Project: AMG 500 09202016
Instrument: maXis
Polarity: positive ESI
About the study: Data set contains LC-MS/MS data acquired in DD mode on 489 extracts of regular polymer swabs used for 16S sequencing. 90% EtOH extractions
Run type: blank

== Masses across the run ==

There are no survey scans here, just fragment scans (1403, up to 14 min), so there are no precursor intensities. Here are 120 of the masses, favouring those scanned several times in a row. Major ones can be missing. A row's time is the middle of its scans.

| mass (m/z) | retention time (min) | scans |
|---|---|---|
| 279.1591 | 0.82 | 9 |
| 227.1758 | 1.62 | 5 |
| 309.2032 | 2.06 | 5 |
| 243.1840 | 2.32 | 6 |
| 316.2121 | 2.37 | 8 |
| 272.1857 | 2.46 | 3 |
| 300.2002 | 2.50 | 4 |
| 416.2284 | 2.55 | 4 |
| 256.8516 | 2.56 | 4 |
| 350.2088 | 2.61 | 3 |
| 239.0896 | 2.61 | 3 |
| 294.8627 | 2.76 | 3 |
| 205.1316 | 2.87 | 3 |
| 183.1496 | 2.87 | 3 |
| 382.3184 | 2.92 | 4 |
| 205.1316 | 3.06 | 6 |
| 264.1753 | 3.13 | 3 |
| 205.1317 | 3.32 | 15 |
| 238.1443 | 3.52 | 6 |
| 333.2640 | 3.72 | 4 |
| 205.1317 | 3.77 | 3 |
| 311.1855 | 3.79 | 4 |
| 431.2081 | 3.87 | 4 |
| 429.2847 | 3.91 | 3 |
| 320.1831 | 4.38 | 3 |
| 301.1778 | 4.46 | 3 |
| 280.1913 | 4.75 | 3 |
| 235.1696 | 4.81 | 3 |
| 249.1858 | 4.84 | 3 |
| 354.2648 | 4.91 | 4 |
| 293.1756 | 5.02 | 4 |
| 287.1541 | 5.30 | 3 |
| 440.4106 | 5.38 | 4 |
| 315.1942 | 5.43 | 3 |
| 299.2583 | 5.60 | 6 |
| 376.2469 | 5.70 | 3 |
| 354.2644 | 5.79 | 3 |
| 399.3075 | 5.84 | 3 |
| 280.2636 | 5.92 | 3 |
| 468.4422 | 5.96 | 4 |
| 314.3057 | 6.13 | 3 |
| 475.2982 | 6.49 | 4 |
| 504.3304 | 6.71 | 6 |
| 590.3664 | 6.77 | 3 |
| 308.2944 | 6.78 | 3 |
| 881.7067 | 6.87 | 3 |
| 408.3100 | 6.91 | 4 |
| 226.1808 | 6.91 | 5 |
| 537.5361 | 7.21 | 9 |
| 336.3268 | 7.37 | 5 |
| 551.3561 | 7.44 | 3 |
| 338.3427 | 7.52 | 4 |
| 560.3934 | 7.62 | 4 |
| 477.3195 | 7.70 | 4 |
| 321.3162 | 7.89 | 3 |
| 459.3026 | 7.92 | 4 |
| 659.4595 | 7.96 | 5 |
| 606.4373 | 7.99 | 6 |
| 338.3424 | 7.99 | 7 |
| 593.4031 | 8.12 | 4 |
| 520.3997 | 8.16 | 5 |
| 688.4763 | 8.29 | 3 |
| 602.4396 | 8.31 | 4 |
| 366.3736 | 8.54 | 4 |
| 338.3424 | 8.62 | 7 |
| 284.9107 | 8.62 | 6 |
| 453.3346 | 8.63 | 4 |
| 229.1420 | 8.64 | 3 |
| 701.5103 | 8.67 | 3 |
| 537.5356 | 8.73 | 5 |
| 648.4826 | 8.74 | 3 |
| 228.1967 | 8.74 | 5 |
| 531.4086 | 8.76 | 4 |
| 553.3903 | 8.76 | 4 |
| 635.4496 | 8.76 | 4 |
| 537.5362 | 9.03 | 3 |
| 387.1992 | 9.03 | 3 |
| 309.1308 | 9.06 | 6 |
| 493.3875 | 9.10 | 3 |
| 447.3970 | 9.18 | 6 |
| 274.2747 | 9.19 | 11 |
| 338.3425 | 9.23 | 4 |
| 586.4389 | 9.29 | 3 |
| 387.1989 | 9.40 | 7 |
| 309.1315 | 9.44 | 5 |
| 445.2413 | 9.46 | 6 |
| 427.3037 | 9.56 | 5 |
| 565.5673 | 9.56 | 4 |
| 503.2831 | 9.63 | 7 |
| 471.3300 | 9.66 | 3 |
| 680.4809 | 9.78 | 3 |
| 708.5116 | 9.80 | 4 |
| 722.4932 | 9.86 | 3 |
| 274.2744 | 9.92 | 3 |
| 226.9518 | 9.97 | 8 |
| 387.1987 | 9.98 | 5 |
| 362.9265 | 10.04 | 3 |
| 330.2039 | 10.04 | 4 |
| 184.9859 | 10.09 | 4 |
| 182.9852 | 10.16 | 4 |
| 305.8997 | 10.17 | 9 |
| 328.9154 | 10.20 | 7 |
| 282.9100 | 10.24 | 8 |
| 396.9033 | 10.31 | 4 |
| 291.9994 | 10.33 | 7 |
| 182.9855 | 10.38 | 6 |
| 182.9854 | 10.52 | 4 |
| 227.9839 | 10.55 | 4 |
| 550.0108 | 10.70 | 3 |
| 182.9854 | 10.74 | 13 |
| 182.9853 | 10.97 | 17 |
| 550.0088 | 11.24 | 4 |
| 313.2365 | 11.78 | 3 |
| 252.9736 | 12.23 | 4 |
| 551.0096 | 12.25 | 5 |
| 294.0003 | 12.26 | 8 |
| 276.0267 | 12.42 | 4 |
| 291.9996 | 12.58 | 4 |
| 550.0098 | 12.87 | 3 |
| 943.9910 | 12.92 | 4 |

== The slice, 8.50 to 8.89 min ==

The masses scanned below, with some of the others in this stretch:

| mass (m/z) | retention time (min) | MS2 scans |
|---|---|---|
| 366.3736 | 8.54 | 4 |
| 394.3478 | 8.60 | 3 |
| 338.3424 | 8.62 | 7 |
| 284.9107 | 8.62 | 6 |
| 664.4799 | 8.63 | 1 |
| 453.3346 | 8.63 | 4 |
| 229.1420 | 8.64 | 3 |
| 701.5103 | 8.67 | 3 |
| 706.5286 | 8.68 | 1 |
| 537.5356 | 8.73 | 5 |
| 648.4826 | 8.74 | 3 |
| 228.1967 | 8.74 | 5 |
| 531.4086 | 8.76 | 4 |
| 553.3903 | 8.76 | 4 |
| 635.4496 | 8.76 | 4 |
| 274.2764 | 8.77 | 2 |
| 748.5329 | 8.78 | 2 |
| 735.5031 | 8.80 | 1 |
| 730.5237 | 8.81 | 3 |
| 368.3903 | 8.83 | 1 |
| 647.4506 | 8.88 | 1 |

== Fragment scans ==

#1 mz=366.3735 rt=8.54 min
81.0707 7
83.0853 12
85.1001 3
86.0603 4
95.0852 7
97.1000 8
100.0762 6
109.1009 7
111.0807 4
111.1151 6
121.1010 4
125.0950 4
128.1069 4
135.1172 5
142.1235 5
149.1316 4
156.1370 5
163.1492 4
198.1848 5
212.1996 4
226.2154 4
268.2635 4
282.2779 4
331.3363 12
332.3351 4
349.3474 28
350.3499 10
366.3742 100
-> A weak lead: FA 24:1 amide, C24H47NO, [M+H]+.
Annotated peaks:
  81.0707 C6H9+
  83.0853 C6H11+
  85.1001 C6H13+
  86.0603 C4H8NO+
  95.0852 C7H11+
  97.1000 C7H13+
  100.0762 C5H10NO+
  109.1009 C8H13+
  111.0807 C7H11O+
  121.1010 C9H13+
  125.0950 C8H13O+
  128.1069 C7H14NO+
  135.1172 C10H15+
  142.1235 C8H16NO+
  149.1316 C11H17+
  156.1370 C9H18NO+
  198.1848 C12H24NO+ (C12H24 lost)
  212.1996 C13H26NO+ (C11H22 lost)
  226.2154 C14H28NO+ (C10H20 lost)
  268.2635 C17H34NO+ (C7H14 lost)
  282.2779 C18H36NO+ (C6H12 lost)
  331.3363 C24H43+ (H2O + NH3 lost)
  349.3474 C24H45O+ (NH3 lost)
  366.3742 C24H48NO+ precursor

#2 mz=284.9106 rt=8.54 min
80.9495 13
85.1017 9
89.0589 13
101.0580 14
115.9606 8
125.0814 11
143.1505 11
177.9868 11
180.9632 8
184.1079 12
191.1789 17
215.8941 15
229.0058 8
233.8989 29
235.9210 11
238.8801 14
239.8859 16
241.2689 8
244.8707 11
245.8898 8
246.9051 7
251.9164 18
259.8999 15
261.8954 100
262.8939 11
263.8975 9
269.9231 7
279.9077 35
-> No formula scored well. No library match.

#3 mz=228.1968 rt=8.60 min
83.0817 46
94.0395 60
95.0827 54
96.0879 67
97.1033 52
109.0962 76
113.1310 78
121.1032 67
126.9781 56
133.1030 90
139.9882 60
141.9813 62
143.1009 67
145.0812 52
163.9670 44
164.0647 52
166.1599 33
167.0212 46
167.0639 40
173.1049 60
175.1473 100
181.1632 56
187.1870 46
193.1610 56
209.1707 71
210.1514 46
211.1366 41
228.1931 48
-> Ion formula probably C13H26NO2+. Some main peaks are unassigned, so the spectrum may be mixed.

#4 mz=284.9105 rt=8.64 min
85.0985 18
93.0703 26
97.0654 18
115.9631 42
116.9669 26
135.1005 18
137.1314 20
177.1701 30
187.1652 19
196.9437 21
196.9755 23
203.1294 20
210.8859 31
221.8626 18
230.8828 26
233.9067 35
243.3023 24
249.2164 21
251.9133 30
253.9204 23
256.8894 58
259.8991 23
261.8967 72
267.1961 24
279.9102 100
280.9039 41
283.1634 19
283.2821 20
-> No formula scored well. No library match.

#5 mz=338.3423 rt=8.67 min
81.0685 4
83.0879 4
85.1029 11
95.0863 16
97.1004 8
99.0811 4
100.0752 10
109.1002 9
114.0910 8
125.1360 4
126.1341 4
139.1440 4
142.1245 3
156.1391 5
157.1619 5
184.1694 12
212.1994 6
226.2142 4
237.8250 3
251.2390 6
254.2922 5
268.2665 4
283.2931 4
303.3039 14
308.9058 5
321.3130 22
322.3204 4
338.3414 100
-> A weak lead: FA 22:1 amide, C22H43NO, [M+H]+.
Annotated peaks:
  95.0863 C7H11+
  97.1004 C7H13+
  99.0811 C6H11O+
  100.0752 C5H10NO+
  109.1002 C8H13+
  114.0910 C6H12NO+
  156.1391 C9H18NO+ (C13H26 lost)
  184.1694 C11H22NO+ (C11H22 lost)
  212.1994 C13H26NO+ (C9H18 lost)
  303.3039 C22H39+ (H2O + NH3 lost)
  321.3130 C22H41O+ (NH3 lost)
  338.3414 C22H44NO+ precursor

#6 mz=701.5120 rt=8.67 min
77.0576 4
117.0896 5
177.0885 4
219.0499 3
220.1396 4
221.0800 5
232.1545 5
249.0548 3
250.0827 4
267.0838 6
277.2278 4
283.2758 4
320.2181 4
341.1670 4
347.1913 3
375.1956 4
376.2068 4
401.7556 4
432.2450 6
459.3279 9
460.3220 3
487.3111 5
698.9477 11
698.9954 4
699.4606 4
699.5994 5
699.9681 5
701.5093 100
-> Ion formula probably C44H70NaO5+. Another ion of the same compound would help confirm this.

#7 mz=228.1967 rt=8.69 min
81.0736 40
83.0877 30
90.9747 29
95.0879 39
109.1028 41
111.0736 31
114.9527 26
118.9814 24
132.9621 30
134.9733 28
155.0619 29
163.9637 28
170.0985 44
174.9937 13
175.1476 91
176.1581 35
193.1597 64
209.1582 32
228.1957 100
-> Ion formula probably C13H26NO2+.

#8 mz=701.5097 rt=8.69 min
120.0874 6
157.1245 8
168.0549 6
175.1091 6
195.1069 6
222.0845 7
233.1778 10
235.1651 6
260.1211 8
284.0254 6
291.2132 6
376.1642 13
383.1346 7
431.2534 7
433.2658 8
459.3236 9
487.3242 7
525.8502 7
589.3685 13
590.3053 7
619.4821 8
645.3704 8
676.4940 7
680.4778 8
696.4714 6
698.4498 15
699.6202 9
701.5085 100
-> Ion formula probably C44H70NaO5+. Another ion of the same compound would help confirm this.

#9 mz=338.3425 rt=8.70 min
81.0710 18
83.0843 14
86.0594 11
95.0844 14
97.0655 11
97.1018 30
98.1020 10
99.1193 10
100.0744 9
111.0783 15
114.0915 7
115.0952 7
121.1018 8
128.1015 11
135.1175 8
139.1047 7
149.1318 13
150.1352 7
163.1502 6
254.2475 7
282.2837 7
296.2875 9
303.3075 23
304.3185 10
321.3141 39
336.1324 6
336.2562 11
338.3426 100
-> Composition C22H44NO+; not identified further.

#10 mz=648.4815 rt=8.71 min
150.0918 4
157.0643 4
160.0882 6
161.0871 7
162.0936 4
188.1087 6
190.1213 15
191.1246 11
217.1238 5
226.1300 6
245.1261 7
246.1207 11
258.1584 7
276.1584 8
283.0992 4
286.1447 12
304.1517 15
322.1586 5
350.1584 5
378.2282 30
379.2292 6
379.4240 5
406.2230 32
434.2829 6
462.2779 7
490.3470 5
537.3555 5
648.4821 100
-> Fragments with one fitting formula: 150.0918 C9H12NO+. No formula scored well. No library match.

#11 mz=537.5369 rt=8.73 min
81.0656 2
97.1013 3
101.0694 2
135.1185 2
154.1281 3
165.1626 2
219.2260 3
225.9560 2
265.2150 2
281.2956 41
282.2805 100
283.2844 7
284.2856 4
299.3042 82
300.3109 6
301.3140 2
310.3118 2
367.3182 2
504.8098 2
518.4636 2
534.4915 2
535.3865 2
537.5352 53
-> [M+H]+ of C34H68N2O2; a weak lead is N-[2-(hexadecanoylamino)ethyl]hexadecanamide, CCCCCCCCCCCCCCCC(=O)NCCNC(=O)CCCCCCCCCCCCCCC or something close to it. Class: Fatty Acyls.
Annotated peaks:
  281.2956 C18H37N2+
  282.2805 C18H36NO+
  299.3042 C18H39N2O+
  537.5352 C34H69N2O2+ precursor

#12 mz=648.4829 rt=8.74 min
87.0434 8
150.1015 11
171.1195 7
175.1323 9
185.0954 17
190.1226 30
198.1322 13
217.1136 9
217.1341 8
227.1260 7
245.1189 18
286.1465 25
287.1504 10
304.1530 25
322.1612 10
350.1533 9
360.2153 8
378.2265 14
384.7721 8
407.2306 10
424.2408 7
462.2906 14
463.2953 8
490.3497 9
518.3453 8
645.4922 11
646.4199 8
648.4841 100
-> Fragments with one fitting formula: 87.0434 C4H7O2+. No formula scored well. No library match.

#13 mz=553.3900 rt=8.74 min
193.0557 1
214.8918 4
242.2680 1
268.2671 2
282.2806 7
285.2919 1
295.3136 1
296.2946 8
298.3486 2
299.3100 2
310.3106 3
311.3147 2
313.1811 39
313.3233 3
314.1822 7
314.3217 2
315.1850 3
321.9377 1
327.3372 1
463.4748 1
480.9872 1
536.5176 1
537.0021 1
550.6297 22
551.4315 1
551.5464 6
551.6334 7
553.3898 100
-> Ion formula probably C30H58NaO5S+. A better scan would help confirm this.

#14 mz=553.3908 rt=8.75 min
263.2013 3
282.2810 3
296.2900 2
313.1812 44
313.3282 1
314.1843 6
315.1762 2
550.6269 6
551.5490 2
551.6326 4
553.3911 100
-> Ion formula probably C30H58NaO5S+.
Annotated peaks:
  263.2013 C17H27O2+
  553.3911 C30H58NaO5S+ precursor
Structure candidates for C30H58O5S [M+Na]+, most likely first:
  0.20 Didodecyl 3,3'-sulphinylbispropionate, CCCCCCCCCCCCOC(=O)CC[S+]([O-])CCC(=O)OCCCCCCCCCCCC
  0.80 not listed

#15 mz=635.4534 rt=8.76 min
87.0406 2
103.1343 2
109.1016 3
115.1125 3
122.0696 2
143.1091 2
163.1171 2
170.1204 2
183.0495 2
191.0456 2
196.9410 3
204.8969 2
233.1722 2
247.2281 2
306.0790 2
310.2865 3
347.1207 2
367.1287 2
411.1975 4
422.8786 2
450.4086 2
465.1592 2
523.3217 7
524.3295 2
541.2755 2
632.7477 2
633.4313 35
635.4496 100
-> Fragments with one fitting formula: 115.1125 C7H15O+, 109.1016 C8H13+. No formula scored well. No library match.

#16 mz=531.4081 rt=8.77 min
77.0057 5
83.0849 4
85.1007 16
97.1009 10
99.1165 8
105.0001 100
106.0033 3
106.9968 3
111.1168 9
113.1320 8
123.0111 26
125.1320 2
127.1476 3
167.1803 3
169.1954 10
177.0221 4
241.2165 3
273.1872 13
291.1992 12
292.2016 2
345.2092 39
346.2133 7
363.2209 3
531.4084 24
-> [M+H]+ of C30H58O5S; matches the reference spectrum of C(CCCCCCCCCC)COC(=O)CCSCCC(=O)OCCCCCCC(O)CCCCC. Chain, branch and double-bond positions are not determined. Belongs to Organic acids and derivatives / Carboxylic acids and derivatives.
Annotated peaks:
  77.0057 C2H5OS+
  83.0849 C6H11+
  85.1007 C6H13+
  97.1009 C7H13+
  99.1165 C7H15+
  105.0001 C3H5O2S+
  111.1168 C8H15+
  113.1320 C8H17+
  123.0111 C3H7O3S+
  125.1320 C9H17+
  127.1476 C9H19+
  167.1803 C12H23+
  169.1954 C12H25+
  177.0221 C6H9O4S+
  241.2165 C15H29O2+
  273.1872 C15H29O2S+
  291.1992 C15H31O3S+
  345.2092 C18H33O4S+ (C12H26O lost)
  363.2209 C18H35O5S+ (C12H24 lost)
  531.4084 C30H59O5S+ precursor

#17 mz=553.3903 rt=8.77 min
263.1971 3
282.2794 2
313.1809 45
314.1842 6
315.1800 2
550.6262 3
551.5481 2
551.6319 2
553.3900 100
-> Comes out with scan 16, and the two masses fit one molecule, C30H58O5S, as [M+H]+ there and [M+Na]+ here. So this ion is probably C30H58NaO5S+.
Annotated peaks:
  263.1971 C15H28NaO2+
  553.3900 C30H58NaO5S+ precursor
Structure candidates for C30H58O5S [M+Na]+, most likely first:
  0.21 Didodecyl 3,3'-sulphinylbispropionate, CCCCCCCCCCCCOC(=O)CC[S+]([O-])CCC(=O)OCCCCCCCCCCCC
  0.79 not listed

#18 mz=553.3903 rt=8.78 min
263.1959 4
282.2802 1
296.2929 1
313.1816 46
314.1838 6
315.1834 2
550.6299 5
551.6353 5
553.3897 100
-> Comes out with scan 16, and together they fit one molecule, C30H58O5S, as [M+H]+ there and [M+Na]+ here. That would make the ion C30H58NaO5S+.
Structure candidates for C30H58O5S [M+Na]+, most likely first:
  0.20 Didodecyl 3,3'-sulphinylbispropionate, CCCCCCCCCCCCOC(=O)CC[S+]([O-])CCC(=O)OCCCCCCCCCCCC
  0.80 not listed

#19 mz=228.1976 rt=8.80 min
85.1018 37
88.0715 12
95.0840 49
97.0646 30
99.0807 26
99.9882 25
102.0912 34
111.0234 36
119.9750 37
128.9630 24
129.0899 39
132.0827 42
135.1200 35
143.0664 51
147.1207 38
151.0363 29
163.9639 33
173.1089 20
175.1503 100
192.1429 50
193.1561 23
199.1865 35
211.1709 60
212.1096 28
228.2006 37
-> Losses from the precursor: NH3 to 211.1709. Fragments with one fitting formula: 99.0807 C6H11O+, 85.1018 C6H13+. No formula scored well. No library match.

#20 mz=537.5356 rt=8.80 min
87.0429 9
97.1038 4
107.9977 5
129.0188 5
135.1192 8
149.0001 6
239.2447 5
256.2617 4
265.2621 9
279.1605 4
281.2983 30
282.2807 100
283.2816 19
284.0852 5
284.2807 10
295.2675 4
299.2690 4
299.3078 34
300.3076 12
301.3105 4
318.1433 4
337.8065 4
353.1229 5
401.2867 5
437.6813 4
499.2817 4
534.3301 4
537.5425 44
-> Composition C34H69N2O2+; not identified further. A better scan would help confirm this.

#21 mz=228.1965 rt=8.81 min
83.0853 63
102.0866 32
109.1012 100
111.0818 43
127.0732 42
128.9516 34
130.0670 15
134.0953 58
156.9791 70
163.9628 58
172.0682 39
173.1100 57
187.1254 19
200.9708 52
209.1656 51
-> Ion formula probably C13H26NO2+.

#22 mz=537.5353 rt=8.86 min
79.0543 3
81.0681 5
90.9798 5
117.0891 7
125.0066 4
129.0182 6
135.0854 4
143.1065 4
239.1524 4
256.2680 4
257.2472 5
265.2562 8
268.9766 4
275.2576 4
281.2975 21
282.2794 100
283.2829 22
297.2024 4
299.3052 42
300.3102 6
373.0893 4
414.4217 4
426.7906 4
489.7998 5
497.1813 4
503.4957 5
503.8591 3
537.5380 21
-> Ion C34H69N2O2+, likely [M+H]+ of C34H68N2O2; structure open. A better scan would help confirm this.
Annotated peaks:
  143.1065 C8H15O2+
  257.2472 C16H33O2+
  282.2794 C18H36NO+
  299.3052 C18H39N2O+
  503.4957 C33H63N2O+
  537.5380 C34H69N2O2+ precursor
Structure candidates for C34H68N2O2 [M+H]+, most likely first:
  0.24 N-[2-(hexadecanoylamino)ethyl]hexadecanamide, CCCCCCCCCCCCCCCC(=O)NCCNC(=O)CCCCCCCCCCCCCCC
  0.06 2-hexyl-N-[2-(2-hexyldecanoylamino)ethyl]decanamide, CCCCCCCCC(CCCCCC)C(=O)NCCNC(=O)C(CCCCCC)CCCCCCCC
  0.70 not listed

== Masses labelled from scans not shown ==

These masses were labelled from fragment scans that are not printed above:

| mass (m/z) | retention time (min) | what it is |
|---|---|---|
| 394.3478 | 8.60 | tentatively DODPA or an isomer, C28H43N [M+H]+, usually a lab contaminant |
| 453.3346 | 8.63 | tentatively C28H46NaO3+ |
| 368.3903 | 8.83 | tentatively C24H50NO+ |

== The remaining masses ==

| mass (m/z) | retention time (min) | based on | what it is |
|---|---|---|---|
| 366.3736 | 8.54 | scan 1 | tentatively FA 24:1 amide, C24H47NO [M+H]+, usually a lab contaminant |
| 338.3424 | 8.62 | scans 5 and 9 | tentatively FA 22:1 amide, C22H43NO [M+H]+, usually a lab contaminant |
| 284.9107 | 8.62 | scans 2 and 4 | unknown |
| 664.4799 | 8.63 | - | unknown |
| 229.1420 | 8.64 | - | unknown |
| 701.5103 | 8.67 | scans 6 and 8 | tentatively C44H70NaO5+ |
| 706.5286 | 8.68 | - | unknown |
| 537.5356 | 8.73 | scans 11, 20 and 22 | tentatively N-[2-(hexadecanoylamino)ethyl]hexadecanamide or an isomer, C34H68N2O2 [M+H]+, usually a lab contaminant |
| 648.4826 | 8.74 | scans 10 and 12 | unknown |
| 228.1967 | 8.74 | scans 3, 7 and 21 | tentatively C13H26NO2+ (the spectrum may be mixed) |
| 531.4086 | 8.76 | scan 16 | putatively CCCCCCCCCCCCOC(=O)CCSCCC(=O)OCCCCCCC(O)CCCCC or an isomer, C30H58O5S [M+H]+, usually a lab contaminant |
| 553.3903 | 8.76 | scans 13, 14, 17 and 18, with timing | probably [M+Na]+ of the molecule that gives 531.4086 (putatively CCCCCCCCCCCCOC(=O)CCSCCC(=O)OCCCCCCC(O)CCCCC or an isomer), usually a lab contaminant |
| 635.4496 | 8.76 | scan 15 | unknown |
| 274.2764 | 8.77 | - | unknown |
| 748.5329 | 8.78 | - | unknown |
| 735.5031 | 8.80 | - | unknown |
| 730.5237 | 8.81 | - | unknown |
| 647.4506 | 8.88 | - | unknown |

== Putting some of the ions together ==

- At 8.76 min, 2 masses probably come from one molecule, putatively CCCCCCCCCCCCOC(=O)CCSCCC(=O)OCCCCCCC(O)CCCCC or an isomer (C30H58O5S), usually a lab contaminant: 531.4086 [M+H]+ and 553.3903 [M+Na]+.